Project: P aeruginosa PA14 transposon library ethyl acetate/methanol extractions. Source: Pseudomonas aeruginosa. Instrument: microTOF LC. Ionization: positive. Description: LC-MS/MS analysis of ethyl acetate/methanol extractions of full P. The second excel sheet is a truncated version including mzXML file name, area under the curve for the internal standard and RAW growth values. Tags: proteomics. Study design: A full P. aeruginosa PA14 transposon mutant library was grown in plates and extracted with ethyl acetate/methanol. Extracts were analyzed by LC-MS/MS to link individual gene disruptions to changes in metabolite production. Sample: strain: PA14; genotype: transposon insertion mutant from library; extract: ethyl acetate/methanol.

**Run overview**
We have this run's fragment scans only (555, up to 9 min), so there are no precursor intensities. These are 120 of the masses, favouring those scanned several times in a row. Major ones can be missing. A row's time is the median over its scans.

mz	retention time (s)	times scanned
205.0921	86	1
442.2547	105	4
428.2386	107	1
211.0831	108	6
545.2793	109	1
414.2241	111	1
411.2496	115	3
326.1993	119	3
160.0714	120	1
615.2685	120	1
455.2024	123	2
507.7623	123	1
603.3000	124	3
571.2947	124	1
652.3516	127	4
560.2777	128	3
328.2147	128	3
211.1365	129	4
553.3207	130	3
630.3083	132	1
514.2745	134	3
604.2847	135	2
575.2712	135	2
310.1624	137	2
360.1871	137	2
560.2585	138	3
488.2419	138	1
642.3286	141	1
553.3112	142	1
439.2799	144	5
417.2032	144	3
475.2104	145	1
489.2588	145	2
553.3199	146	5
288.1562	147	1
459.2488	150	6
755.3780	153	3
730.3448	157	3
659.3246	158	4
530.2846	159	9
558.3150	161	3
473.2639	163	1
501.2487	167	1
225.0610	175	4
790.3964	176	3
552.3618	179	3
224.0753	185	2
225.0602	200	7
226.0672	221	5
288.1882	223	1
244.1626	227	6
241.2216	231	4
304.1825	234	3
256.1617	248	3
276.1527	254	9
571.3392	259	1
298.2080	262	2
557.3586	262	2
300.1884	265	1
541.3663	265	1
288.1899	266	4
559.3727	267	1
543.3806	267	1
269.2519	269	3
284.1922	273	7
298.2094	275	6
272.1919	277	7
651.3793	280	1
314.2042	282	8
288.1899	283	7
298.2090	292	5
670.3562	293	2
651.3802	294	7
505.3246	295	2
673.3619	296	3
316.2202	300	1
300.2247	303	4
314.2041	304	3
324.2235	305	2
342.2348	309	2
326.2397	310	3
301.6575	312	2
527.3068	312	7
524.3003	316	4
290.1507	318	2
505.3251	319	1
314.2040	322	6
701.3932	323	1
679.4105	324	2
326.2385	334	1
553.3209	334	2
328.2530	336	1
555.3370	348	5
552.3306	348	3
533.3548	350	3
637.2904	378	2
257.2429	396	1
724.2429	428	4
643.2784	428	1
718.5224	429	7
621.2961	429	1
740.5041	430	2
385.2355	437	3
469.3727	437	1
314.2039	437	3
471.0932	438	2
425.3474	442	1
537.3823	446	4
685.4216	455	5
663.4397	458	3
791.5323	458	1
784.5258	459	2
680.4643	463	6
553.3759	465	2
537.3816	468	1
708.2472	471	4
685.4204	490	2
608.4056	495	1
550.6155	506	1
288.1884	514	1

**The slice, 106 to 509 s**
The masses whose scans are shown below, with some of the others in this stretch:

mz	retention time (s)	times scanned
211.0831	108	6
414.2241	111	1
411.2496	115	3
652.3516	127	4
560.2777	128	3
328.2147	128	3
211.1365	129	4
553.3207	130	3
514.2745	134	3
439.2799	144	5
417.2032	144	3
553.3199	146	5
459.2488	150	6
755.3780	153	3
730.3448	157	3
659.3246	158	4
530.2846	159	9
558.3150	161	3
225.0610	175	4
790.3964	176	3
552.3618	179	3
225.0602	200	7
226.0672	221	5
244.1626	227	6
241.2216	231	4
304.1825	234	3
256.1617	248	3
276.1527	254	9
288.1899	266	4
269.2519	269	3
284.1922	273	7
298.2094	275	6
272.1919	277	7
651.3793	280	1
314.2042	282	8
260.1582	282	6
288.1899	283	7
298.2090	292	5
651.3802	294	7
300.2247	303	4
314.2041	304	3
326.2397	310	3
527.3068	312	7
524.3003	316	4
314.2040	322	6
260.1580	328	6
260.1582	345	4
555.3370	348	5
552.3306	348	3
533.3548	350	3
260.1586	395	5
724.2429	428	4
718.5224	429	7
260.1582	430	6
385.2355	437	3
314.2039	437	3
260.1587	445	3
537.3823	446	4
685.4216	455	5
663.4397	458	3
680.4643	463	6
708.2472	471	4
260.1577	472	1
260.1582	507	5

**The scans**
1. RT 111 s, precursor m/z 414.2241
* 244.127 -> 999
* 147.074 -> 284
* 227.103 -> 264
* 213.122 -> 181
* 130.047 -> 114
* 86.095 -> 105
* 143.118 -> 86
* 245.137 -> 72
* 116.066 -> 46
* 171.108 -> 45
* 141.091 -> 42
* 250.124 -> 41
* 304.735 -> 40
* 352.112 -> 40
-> Ion formula probably C19H32N3O7+. This ion alone may not settle the call.
Peaks:
m/z 86.095 C5H12N+
m/z 141.091 C8H13O2+
m/z 143.118 C7H15N2O+
m/z 213.122 C10H17N2O3+
m/z 227.103 C10H15N2O4+
m/z 244.127 C10H18N3O4+
m/z 245.137 C12H21O5+
m/z 250.124 C17H16NO+

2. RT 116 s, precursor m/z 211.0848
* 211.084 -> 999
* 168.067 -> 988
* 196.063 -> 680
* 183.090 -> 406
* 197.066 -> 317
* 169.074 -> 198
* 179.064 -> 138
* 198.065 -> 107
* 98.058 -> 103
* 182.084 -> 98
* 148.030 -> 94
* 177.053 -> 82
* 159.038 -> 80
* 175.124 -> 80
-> Likely Pyocyanin, C[n+]1c2ccccc2nc2c([O-])cccc21 (C13H10N2O, [M+H]+). Class: Diazanaphthalenes.
Structure candidates for C13H10N2O [M+H]+, most likely first:
Pyocyanin, C[n+]1c2ccccc2nc2c([O-])cccc21 0.85
none of these 0.15
Peaks:
m/z 169.074 C11H9N2+ (loss of C2H2O)
m/z 183.090 C12H11N2+ (loss of CO)
m/z 211.084 C13H11N2O+ precursor

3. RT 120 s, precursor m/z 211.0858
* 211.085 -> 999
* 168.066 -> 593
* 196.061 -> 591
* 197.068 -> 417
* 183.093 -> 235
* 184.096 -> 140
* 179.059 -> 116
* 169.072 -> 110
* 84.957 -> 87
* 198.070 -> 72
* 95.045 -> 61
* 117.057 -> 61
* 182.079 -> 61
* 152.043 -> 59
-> Ion formula probably C13H11N2O+. A better scan would help confirm this. Some main peaks are unassigned, so the spectrum may be mixed.

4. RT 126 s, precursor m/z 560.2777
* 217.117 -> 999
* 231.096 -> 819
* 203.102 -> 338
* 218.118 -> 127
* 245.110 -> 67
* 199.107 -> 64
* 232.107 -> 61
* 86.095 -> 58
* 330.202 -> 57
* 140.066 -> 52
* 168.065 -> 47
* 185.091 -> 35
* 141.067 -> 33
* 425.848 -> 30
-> Ion formula probably C27H38N5O8+. A better scan would help confirm this.
Structure candidates for C27H37N5O8 [M+H]+, most likely first:
CC(N)C(=O)N1CCCC1C(=O)NC(Cc1ccccc1)C(=O)N1CCCC1C(=O)NC(CCC(=O)O)C(=O)O 0.47
none of these 0.53
Peaks:
m/z 86.095 C5H12N+
m/z 168.065 C8H10NO3+
m/z 199.107 C9H15N2O3+
m/z 203.102 C8H15N2O4+
m/z 232.107 C12H14N3O2+

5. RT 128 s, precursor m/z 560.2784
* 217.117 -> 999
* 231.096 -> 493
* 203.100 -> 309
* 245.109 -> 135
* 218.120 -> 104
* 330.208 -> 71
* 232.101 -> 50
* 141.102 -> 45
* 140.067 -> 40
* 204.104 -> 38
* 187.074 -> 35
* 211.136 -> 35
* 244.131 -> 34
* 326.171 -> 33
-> Ion formula probably C27H38N5O8+. A better scan would help confirm this.
Structure candidates for C27H37N5O8 [M+H]+, most likely first:
CC(N)C(=O)N1CCCC1C(=O)NC(Cc1ccccc1)C(=O)N1CCCC1C(=O)NC(CCC(=O)O)C(=O)O 0.40
none of these 0.60
Peaks:
m/z 141.102 C7H13N2O+
m/z 330.208 C20H28NO3+

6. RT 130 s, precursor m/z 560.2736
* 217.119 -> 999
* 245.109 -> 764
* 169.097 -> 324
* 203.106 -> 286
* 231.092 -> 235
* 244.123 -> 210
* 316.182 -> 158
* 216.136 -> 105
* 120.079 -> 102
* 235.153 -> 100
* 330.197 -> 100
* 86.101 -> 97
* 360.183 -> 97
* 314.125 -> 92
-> Tentatively CC(N)C(=O)N1CCCC1C(=O)NC(Cc1ccccc1)C(=O)N1CCCC1C(=O)NC(CCC(=O)O)C(=O)O or a related isomer (C27H37N5O8, [M+H]+). A better scan would help confirm this.
Peaks:
m/z 120.079 C8H10N+
m/z 169.097 C8H13N2O2+
m/z 203.106 C13H15O2+
m/z 217.119 C9H17N2O4+
m/z 244.123 C5H18N5O6+

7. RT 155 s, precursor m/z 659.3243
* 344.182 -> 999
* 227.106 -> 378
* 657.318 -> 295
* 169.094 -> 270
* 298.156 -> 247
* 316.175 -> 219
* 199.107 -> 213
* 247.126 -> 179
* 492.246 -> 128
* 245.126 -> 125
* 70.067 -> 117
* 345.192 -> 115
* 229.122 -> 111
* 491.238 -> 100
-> Ion formula probably C28H47N6O12+.
Structure candidates for C28H46N6O12 [M+H]+, most likely first:
CC(C)C(NC(=O)C(CCC(=O)O)NC(=O)C1CCCN1C(=O)C(NC(=O)C(NC(=O)C(N)CC(=O)O)C(C)C)C(C)O)C(=O)O (in silico) 0.11
none of these 0.89
Peaks:
m/z 70.067 C4H8N+
m/z 199.107 C9H15N2O3+
m/z 247.126 C10H19N2O5+

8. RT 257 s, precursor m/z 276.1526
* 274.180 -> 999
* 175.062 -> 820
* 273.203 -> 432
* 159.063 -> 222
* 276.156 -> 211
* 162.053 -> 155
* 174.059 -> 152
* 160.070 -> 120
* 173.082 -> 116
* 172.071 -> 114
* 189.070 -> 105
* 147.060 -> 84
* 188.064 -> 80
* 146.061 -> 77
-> Probably not a sample metabolite as such: calcium adduct ion, CaC14H24N2O+.

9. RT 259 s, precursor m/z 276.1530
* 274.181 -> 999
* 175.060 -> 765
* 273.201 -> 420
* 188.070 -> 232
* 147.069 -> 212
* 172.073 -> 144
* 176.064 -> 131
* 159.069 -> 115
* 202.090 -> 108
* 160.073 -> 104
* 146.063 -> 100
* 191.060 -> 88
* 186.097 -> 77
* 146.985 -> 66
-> Probably not a sample metabolite as such: calcium adduct ion, CaC14H24N2O+.

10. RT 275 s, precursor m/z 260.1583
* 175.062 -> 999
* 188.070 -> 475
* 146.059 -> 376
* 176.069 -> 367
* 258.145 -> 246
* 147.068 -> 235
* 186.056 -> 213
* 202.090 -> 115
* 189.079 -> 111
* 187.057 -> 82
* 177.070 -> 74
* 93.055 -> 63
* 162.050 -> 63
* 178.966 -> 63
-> Probably not a sample metabolite as such: calcium adduct ion, CaC14H24N2+.

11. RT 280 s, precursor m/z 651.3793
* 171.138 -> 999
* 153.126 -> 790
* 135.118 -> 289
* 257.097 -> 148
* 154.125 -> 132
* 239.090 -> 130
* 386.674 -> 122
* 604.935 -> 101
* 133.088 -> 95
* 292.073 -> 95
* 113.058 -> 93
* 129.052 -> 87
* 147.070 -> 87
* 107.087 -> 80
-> Ion formula probably C35H55O11+. A better scan would help confirm this.
Peaks:
m/z 107.087 C8H11+
m/z 133.088 C6H13O3+
m/z 135.118 C10H15+
m/z 153.126 C10H17O+
m/z 171.138 C10H19O2+
m/z 239.090 C12H15O5+
m/z 257.097 C19H13O+

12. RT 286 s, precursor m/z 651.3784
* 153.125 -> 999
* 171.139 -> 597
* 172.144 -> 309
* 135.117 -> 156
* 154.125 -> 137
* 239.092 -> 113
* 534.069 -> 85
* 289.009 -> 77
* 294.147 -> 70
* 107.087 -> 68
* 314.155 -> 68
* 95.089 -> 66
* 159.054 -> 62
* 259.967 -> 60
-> Ion formula probably C35H55O11+.
Peaks:
m/z 107.087 C8H11+
m/z 135.117 C10H15+
m/z 171.139 C10H19O2+
m/z 239.092 C12H15O5+

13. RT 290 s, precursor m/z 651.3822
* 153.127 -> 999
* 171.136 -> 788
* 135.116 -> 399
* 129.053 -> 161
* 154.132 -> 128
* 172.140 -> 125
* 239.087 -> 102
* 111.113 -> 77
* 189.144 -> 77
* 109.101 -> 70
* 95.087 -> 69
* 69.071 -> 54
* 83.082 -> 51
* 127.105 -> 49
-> Ion formula probably C35H55O11+. A better scan would help confirm this.
Peaks:
m/z 69.071 C5H9+
m/z 95.087 C7H11+
m/z 109.101 C8H13+
m/z 135.116 C10H15+
m/z 153.127 C10H17O+
m/z 171.136 C10H19O2+
m/z 239.087 C19H11+

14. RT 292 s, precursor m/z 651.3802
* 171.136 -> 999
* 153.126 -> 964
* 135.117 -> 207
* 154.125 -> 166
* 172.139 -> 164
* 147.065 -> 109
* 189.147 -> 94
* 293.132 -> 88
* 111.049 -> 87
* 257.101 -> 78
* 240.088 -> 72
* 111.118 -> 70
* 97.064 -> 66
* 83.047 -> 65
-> Ion formula probably C35H55O11+. A better scan would help confirm this.
Peaks:
m/z 97.064 C6H9O+
m/z 111.118 C8H15+
m/z 135.117 C10H15+
m/z 147.065 C6H11O4+
m/z 153.126 C10H17O+
m/z 171.136 C10H19O2+
m/z 189.147 C10H21O3+
m/z 257.101 C12H17O6+
m/z 293.132 C23H17+

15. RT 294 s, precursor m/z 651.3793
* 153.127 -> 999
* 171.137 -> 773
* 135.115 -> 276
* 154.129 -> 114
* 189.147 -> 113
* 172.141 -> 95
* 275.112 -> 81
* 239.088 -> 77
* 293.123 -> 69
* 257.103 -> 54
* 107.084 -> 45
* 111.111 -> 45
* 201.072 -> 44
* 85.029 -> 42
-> Ion formula probably C35H55O11+. A better scan would help confirm this.
Peaks:
m/z 85.029 C4H5O2+
m/z 107.084 C8H11+
m/z 135.115 C10H15+
m/z 153.127 C10H17O+
m/z 171.137 C10H19O2+
m/z 189.147 C10H21O3+
m/z 201.072 C16H9+
m/z 239.088 C19H11+
m/z 257.103 C12H17O6+
m/z 275.112 C12H19O7+
m/z 293.123 C12H21O8+

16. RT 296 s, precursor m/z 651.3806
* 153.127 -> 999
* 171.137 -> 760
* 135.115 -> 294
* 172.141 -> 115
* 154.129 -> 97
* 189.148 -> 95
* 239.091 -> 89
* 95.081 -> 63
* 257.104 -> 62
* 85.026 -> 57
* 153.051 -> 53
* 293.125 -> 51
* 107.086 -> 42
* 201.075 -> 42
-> Ion formula probably C35H55O11+. A better scan would help confirm this.
Peaks:
m/z 107.086 C8H11+
m/z 135.115 C10H15+
m/z 153.127 C10H17O+
m/z 171.137 C10H19O2+
m/z 189.148 C10H21O3+
m/z 201.075 C9H13O5+
m/z 239.091 C12H15O5+
m/z 257.104 C12H17O6+
m/z 293.125 C12H21O8+

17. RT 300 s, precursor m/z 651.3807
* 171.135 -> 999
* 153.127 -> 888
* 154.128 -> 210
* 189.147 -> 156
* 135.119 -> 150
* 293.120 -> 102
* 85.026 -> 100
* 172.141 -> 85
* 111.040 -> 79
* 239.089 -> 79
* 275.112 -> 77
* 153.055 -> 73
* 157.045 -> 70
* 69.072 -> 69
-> Ion formula probably C35H55O11+. A better scan would help confirm this. Some main peaks are unassigned, so the spectrum may be mixed.

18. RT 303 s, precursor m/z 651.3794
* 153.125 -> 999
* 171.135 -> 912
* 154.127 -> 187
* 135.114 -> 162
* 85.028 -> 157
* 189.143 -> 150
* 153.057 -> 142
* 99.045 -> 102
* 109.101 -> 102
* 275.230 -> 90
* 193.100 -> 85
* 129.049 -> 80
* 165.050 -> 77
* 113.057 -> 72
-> Ion formula probably C35H55O11+. A better scan would help confirm this. Some main peaks are unassigned, so the spectrum may be mixed.

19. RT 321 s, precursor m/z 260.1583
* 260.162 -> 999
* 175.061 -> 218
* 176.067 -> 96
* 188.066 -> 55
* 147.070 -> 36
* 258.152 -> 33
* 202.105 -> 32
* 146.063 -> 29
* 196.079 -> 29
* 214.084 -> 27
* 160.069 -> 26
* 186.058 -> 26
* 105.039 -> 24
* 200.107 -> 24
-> Probably not a sample metabolite as such: calcium adduct ion, CaC14H24N2+.

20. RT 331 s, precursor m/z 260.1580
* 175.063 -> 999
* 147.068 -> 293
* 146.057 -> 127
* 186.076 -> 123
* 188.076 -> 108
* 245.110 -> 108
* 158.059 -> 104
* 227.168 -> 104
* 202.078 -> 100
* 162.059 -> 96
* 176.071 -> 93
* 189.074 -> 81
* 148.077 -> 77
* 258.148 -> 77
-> Probably not a sample metabolite as such: calcium adduct ion, CaC14H24N2+.

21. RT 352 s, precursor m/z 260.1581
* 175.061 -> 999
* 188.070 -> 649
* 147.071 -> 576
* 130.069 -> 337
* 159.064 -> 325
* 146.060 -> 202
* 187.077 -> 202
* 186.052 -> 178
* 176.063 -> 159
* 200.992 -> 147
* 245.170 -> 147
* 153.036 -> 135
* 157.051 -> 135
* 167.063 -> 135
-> Probably not a sample metabolite as such: calcium adduct ion, CaC14H24N2+.

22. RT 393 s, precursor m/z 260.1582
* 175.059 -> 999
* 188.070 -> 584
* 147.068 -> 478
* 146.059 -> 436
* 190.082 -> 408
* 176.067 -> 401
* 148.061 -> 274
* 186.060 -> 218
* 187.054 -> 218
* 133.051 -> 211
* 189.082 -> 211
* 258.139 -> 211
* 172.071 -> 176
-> Probably not a sample metabolite as such: calcium adduct ion, CaC14H24N2+.

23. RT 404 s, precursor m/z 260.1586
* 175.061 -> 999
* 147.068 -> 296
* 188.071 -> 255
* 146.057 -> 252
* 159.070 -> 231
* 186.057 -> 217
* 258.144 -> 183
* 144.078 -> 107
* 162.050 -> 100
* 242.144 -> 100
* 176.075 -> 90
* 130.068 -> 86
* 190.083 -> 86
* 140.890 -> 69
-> Probably not a sample metabolite as such: calcium adduct ion, CaC14H24N2+.

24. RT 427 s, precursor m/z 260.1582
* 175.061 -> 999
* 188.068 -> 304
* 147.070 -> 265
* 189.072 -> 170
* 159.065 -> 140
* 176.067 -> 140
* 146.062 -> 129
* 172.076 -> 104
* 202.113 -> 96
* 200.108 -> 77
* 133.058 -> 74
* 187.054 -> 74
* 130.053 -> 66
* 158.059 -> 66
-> Probably not a sample metabolite as such: calcium adduct ion, CaC14H24N2+.

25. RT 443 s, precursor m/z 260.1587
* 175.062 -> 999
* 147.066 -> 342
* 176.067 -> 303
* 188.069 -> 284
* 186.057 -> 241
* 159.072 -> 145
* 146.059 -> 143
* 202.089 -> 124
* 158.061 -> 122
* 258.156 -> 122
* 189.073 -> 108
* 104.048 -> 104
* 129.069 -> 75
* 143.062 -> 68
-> Probably not a sample metabolite as such: calcium adduct ion, CaC14H24N2+.

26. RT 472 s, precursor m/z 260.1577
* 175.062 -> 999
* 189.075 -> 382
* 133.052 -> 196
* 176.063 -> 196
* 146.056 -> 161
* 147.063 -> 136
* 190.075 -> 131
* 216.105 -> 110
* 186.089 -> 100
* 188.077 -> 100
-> Probably not a sample metabolite as such: calcium adduct ion, CaC14H24N2+.

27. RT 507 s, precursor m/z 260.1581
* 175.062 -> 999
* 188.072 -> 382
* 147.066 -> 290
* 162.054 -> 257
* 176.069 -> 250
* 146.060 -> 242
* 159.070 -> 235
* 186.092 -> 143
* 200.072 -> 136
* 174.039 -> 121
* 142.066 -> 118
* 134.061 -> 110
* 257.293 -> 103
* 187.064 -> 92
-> Probably not a sample metabolite as such: calcium adduct ion, CaC14H24N2+.

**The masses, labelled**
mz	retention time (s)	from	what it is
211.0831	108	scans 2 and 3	likely Pyocyanin, C13H10N2O [M+H]+
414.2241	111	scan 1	tentatively C19H32N3O7+
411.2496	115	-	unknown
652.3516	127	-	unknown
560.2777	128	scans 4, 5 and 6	tentatively CC(N)C(=O)N1CCCC1C(=O)NC(Cc1ccccc1)C(=O)N1CCCC1C(=O)NC(CCC(=O)O)C(=O)O or an isomer, C27H37N5O8 [M+H]+
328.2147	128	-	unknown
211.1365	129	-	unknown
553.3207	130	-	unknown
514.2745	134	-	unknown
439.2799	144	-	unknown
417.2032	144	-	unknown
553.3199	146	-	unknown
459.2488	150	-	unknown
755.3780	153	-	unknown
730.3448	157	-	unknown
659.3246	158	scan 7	tentatively C28H47N6O12+
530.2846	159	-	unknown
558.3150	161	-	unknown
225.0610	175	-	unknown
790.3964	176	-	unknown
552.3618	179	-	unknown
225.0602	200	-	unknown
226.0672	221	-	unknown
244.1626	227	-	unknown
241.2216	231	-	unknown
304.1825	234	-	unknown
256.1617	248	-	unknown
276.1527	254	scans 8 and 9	probably a calcium adduct ion
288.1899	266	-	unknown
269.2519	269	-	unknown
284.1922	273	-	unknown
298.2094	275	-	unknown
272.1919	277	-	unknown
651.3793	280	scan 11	tentatively C35H55O11+
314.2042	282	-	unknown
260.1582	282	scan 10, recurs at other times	probably a calcium adduct ion (perhaps background, or a peak's tail)
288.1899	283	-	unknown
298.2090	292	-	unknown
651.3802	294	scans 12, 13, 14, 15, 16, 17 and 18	tentatively C35H55O11+
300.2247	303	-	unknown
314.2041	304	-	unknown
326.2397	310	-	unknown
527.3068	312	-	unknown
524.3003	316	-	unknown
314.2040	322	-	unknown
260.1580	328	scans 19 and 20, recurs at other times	probably a calcium adduct ion (perhaps background, or a peak's tail)
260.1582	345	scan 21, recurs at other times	probably a calcium adduct ion (perhaps background, or a peak's tail)
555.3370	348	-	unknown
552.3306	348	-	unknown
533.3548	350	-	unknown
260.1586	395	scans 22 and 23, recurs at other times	probably a calcium adduct ion (perhaps background, or a peak's tail)
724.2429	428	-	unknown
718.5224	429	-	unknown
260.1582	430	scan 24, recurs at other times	probably a calcium adduct ion (perhaps background, or a peak's tail)
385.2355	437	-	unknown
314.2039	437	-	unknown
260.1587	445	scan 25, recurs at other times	probably a calcium adduct ion (perhaps background, or a peak's tail)
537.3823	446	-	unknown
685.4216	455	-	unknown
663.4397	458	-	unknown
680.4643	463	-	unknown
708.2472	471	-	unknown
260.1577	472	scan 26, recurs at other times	probably a calcium adduct ion (perhaps background, or a peak's tail)
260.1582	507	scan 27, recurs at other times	probably a calcium adduct ion (perhaps background, or a peak's tail)